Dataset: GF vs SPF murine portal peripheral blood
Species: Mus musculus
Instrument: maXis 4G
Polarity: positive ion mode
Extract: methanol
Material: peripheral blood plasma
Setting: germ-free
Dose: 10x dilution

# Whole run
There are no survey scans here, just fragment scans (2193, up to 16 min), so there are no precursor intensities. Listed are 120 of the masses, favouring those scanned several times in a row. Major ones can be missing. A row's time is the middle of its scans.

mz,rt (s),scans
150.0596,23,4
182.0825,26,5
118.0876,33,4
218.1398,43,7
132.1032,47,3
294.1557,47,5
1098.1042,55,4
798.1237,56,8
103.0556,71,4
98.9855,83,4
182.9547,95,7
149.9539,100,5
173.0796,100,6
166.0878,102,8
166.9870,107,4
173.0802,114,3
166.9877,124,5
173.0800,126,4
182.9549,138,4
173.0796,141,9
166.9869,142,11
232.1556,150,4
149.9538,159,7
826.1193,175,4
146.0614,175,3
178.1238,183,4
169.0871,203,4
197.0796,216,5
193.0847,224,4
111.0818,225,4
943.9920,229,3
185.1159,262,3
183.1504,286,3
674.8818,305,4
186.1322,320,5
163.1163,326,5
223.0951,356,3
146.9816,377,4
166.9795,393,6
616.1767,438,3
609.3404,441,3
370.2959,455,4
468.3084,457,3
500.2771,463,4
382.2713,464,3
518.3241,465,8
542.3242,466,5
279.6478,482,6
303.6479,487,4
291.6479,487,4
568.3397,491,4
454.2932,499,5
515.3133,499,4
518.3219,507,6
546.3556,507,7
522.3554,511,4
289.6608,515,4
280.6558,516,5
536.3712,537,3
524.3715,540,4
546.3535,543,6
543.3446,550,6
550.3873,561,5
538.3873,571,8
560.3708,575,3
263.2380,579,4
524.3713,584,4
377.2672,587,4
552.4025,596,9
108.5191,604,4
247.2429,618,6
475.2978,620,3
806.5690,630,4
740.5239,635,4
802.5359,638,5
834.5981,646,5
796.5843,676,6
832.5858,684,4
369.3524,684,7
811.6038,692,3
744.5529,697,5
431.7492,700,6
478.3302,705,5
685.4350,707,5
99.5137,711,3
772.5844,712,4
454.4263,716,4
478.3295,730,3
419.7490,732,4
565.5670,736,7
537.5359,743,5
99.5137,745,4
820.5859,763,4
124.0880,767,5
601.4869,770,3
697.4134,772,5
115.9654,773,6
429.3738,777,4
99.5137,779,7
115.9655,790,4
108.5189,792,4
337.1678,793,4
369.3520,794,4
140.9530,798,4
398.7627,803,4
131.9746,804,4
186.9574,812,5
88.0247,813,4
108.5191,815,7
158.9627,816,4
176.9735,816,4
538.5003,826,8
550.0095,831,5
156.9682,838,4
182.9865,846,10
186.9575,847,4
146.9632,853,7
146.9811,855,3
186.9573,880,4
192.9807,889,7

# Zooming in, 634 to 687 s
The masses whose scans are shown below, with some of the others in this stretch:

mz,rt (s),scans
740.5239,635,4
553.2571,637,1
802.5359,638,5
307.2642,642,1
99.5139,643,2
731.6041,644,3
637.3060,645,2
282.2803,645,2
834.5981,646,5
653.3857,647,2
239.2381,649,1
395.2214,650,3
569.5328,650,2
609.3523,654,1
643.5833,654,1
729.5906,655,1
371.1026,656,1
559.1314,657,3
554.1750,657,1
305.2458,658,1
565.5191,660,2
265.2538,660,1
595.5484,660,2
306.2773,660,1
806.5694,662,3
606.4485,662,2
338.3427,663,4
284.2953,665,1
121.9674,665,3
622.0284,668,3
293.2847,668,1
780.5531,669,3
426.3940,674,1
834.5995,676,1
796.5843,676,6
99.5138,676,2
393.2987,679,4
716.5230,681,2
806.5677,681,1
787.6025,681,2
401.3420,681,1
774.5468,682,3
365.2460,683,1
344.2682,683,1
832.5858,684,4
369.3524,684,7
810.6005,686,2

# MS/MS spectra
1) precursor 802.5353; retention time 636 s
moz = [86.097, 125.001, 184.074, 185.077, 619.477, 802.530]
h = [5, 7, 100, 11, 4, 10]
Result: Tentative composition C44H78NNaO8P+. Likely class: Glycerophospholipids.
Peaks:
  86.097 C5H12N+

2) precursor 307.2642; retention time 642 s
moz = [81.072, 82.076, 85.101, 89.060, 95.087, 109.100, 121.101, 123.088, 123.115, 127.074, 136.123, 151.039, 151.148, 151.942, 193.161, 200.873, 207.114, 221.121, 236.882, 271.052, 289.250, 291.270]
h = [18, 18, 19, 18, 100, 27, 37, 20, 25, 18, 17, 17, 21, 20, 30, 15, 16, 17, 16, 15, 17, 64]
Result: Formula: undetermined. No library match.

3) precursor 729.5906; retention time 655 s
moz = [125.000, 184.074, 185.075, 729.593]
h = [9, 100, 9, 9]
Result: SM 36:2;O2, C41H81N2O6P, [M+H]+; sphingomyelin by its class-specific fragments.
Peaks:
  184.074 C5H15NO4P+
  729.593 C41H82N2O6P+ (precursor)

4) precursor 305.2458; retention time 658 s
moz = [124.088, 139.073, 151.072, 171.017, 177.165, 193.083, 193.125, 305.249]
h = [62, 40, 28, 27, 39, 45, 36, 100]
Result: Composition C18H34NaO2+; not identified further. Another ion of the same compound would help confirm this.
Peaks:
  139.073 C6H12NaO2+ (C12H22 lost)
  177.165 C13H21+
  305.249 C18H34NaO2+ (precursor)

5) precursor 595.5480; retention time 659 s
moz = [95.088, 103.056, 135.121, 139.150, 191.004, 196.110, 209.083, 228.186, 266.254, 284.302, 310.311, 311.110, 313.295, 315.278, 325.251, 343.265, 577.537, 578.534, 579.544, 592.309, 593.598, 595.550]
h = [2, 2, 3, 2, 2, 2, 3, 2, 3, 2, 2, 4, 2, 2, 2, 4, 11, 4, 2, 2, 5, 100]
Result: Formula: undetermined. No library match.

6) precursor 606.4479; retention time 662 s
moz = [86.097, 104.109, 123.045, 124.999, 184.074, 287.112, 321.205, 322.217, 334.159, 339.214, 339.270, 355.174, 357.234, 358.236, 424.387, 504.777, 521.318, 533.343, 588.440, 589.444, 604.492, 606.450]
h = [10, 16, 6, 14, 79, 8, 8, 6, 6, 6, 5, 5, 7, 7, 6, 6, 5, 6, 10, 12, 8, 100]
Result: Precursor loses H2O to 588.440. Formula: undetermined. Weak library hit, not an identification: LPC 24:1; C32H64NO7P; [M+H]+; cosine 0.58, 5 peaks.

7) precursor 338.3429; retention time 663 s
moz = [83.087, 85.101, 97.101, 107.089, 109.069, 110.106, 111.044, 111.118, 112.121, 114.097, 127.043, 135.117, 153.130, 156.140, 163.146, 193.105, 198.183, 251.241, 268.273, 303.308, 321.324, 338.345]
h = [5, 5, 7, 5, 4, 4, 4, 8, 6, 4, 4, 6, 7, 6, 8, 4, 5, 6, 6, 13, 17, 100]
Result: Tentative composition C22H44NO+.

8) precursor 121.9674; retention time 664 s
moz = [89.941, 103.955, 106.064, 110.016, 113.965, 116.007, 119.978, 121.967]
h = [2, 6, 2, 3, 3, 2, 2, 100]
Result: Likely inorganic or metal-containing ion.

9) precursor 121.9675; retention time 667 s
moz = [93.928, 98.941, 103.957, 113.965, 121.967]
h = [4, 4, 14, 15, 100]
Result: Likely inorganic or metal-containing ion.

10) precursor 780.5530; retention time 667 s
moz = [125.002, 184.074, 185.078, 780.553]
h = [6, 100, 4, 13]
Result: Lipid: PC 36:5 (C44H78NO8P, [M+H]+).
Peaks:
  125.002 C2H6O4P+
  184.074 C5H15NO4P+
  780.553 C44H79NO8P+ (precursor)

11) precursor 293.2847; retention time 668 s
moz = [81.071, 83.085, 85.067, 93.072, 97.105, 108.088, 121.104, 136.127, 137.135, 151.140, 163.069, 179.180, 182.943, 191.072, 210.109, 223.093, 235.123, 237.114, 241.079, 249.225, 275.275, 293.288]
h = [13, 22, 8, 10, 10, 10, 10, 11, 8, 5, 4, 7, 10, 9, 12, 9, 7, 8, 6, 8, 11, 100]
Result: Tentative composition C20H37O+. A better scan would help confirm this.

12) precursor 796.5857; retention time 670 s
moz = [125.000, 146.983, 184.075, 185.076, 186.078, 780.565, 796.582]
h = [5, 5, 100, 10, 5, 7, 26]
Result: Likely formula C45H82NO8P ([M+H]+, ion C45H83NO8P+). Likely class: Glycerophospholipids.
Peaks:
  184.075 C5H15NO4P+
  780.565 C44H79NO8P+ (CH4 lost)
  796.582 C45H83NO8P+ (precursor)

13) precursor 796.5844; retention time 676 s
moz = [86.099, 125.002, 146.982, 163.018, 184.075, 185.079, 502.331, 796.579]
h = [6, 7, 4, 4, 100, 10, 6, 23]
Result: Likely formula C45H82NO8P ([M+H]+, ion C45H83NO8P+).
Peaks:
  184.075 C5H15NO4P+
  502.331 C26H49NO6P+

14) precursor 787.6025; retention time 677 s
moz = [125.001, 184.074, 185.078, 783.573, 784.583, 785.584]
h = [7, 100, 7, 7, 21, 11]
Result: Tentative composition C44H85NO8P+. Likely class: Glycerophospholipids. What was isolated is the M+1 isotope of that ion.

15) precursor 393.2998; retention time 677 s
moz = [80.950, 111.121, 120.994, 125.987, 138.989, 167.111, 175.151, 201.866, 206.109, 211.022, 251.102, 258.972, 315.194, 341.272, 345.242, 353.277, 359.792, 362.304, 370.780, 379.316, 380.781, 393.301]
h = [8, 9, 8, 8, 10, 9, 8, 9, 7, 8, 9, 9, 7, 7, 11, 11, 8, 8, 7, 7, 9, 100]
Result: Tentative composition C24H41O4+. A better scan would help confirm this.

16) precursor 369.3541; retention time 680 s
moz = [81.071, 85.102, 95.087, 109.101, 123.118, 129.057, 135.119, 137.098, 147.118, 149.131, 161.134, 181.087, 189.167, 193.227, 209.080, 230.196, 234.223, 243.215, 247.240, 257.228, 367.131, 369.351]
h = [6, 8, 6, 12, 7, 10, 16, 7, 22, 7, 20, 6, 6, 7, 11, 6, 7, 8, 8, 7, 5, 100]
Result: Formula: undetermined. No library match.

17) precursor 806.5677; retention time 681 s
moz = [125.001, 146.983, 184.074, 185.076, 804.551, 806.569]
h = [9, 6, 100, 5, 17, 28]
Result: Likely formula C46H80NO8P ([M+H]+, ion C46H81NO8P+). Likely class: Glycerophospholipids. A better scan would help confirm this.
Peaks:
  125.001 C2H6O4P+
  184.074 C5H15NO4P+
  806.569 C46H81NO8P+ (precursor)

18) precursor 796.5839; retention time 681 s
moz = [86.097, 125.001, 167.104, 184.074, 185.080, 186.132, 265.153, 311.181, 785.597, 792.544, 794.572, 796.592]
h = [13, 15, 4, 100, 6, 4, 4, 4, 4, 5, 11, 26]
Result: Composition C45H83NO8P+; not identified further.
Peaks:
  86.097 C5H12N+
  125.001 C2H6O4P+
  184.074 C5H15NO4P+
  796.592 C45H83NO8P+ (precursor)

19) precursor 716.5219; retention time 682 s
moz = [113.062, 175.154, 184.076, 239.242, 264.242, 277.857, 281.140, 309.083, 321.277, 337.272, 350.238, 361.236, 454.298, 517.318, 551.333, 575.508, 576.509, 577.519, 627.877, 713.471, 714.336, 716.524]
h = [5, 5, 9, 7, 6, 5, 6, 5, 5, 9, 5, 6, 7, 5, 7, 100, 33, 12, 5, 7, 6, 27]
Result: Composition C39H75NO8P+; not identified further. Likely class: Glycerophospholipids.
Peaks:
  184.076 C5H15NO4P+
  281.140 C15H21O5+
  454.298 C21H45NO7P+
  575.508 C37H67O4+ (C2H8NO4P lost)
  716.524 C39H75NO8P+ (precursor)

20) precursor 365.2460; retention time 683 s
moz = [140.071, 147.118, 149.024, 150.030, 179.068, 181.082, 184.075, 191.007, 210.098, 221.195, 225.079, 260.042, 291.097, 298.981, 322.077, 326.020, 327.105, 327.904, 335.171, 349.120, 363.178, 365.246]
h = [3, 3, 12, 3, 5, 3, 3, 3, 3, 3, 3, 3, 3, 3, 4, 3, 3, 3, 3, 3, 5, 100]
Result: Composition C23H34NaO2+; not identified further. Another ion of the same compound would help confirm this.

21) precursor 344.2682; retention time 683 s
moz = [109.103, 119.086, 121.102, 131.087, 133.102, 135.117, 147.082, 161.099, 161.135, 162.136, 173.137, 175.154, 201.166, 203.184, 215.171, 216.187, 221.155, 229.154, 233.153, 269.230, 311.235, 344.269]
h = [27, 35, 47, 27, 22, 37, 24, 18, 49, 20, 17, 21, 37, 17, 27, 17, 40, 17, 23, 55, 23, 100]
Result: Formula: undetermined. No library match.

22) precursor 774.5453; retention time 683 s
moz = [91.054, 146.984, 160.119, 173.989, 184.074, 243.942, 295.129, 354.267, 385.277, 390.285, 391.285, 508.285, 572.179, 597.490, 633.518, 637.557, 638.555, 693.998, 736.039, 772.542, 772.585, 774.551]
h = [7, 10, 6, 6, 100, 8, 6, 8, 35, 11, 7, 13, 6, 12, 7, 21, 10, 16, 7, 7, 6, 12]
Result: Tentative composition C45H77NO7P+. Likely class: Glycerophospholipids.
Peaks:
  91.054 C7H7+
  184.074 C5H15NO4P+
  354.267 C20H36NO4+
  385.277 C25H37O3+
  391.285 C24H39O4+
  508.285 C27H43NO6P+
  637.557 C43H73O3+ (C2H4NO4P lost)
  638.555 C42H72NO3+ (C3H5O4P lost)
  774.551 C45H77NO7P+ (precursor)

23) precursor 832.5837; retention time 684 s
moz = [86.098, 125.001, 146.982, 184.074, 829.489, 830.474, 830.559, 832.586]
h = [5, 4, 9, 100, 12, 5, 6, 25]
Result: Likely formula C48H82NO8P ([M+H]+, ion C48H83NO8P+). Likely class: Glycerophospholipids.
Peaks:
  86.098 C5H12N+
  125.001 C2H6O4P+
  184.074 C5H15NO4P+
  832.586 C48H83NO8P+ (precursor)

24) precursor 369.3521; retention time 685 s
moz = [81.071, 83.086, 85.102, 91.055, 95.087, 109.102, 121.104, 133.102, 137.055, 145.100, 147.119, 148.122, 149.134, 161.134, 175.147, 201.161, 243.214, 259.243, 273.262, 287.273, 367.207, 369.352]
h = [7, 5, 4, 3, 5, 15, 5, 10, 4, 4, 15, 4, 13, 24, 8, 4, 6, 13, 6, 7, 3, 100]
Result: Composition C27H45+; not identified further. Likely class: Steroids and steroid derivatives.
Peaks:
  81.071 C6H9+
  83.086 C6H11+
  85.102 C6H13+
  91.055 C7H7+
  109.102 C8H13+
  133.102 C10H13+
  147.119 C11H15+
  149.134 C11H17+
  161.134 C12H17+
  243.214 C18H27+ (C9H18 lost)
  259.243 C19H31+ (C8H14 lost)
  369.352 C27H45+ (precursor)

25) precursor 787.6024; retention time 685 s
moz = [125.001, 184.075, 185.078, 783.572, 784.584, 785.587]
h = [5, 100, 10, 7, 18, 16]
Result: Tentative composition C44H85NO8P+. Likely class: Glycerophospholipids. What was isolated is the M+1 isotope of that ion.

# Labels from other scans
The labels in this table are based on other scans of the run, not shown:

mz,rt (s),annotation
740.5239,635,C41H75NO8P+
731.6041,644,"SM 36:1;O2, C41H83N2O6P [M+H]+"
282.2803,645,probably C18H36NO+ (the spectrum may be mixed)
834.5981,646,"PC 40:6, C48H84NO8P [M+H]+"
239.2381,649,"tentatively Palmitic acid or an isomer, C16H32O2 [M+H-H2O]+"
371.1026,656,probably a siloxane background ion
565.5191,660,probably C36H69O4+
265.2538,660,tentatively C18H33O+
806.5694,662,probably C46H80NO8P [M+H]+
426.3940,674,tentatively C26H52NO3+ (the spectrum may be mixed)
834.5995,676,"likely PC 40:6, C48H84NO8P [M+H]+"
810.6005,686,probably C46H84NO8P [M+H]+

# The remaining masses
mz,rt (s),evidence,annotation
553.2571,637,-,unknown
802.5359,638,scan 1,tentatively C44H78NNaO8P+
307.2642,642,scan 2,unknown
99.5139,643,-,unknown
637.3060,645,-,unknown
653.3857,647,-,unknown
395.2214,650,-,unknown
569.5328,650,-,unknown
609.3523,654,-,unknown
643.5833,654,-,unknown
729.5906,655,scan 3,"SM 36:2;O2, C41H81N2O6P [M+H]+"
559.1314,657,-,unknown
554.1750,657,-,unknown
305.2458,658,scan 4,probably C18H34NaO2+
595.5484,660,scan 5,unknown
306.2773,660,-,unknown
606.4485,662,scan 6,unknown
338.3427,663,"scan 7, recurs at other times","tentatively C22H44NO+ (perhaps background, or a peak's tail)"
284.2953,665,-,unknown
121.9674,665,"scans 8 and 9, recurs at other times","probably an inorganic or metal-containing ion (perhaps background, or a peak's tail)"
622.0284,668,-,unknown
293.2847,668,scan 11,tentatively C20H37O+
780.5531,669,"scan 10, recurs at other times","PC 36:5, C44H78NO8P [M+H]+ (perhaps background, or a peak's tail)"
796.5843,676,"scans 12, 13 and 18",probably C45H82NO8P [M+H]+
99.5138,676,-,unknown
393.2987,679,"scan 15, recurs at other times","tentatively C24H41O4+ (perhaps background, or a peak's tail)"
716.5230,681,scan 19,C39H75NO8P+
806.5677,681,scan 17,probably C46H80NO8P [M+H]+
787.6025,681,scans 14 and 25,perhaps an isotope peak of C44H85NO8P+
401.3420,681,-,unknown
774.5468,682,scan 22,tentatively C45H77NO7P+
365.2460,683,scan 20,probably C23H34NaO2+
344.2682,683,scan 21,unknown
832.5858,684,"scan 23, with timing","probably C48H82NO8P [M+H]+, though it may just be [M+Na]+ of the molecule that gives 810.6005 (C46H84NO8P)"
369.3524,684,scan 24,C27H45+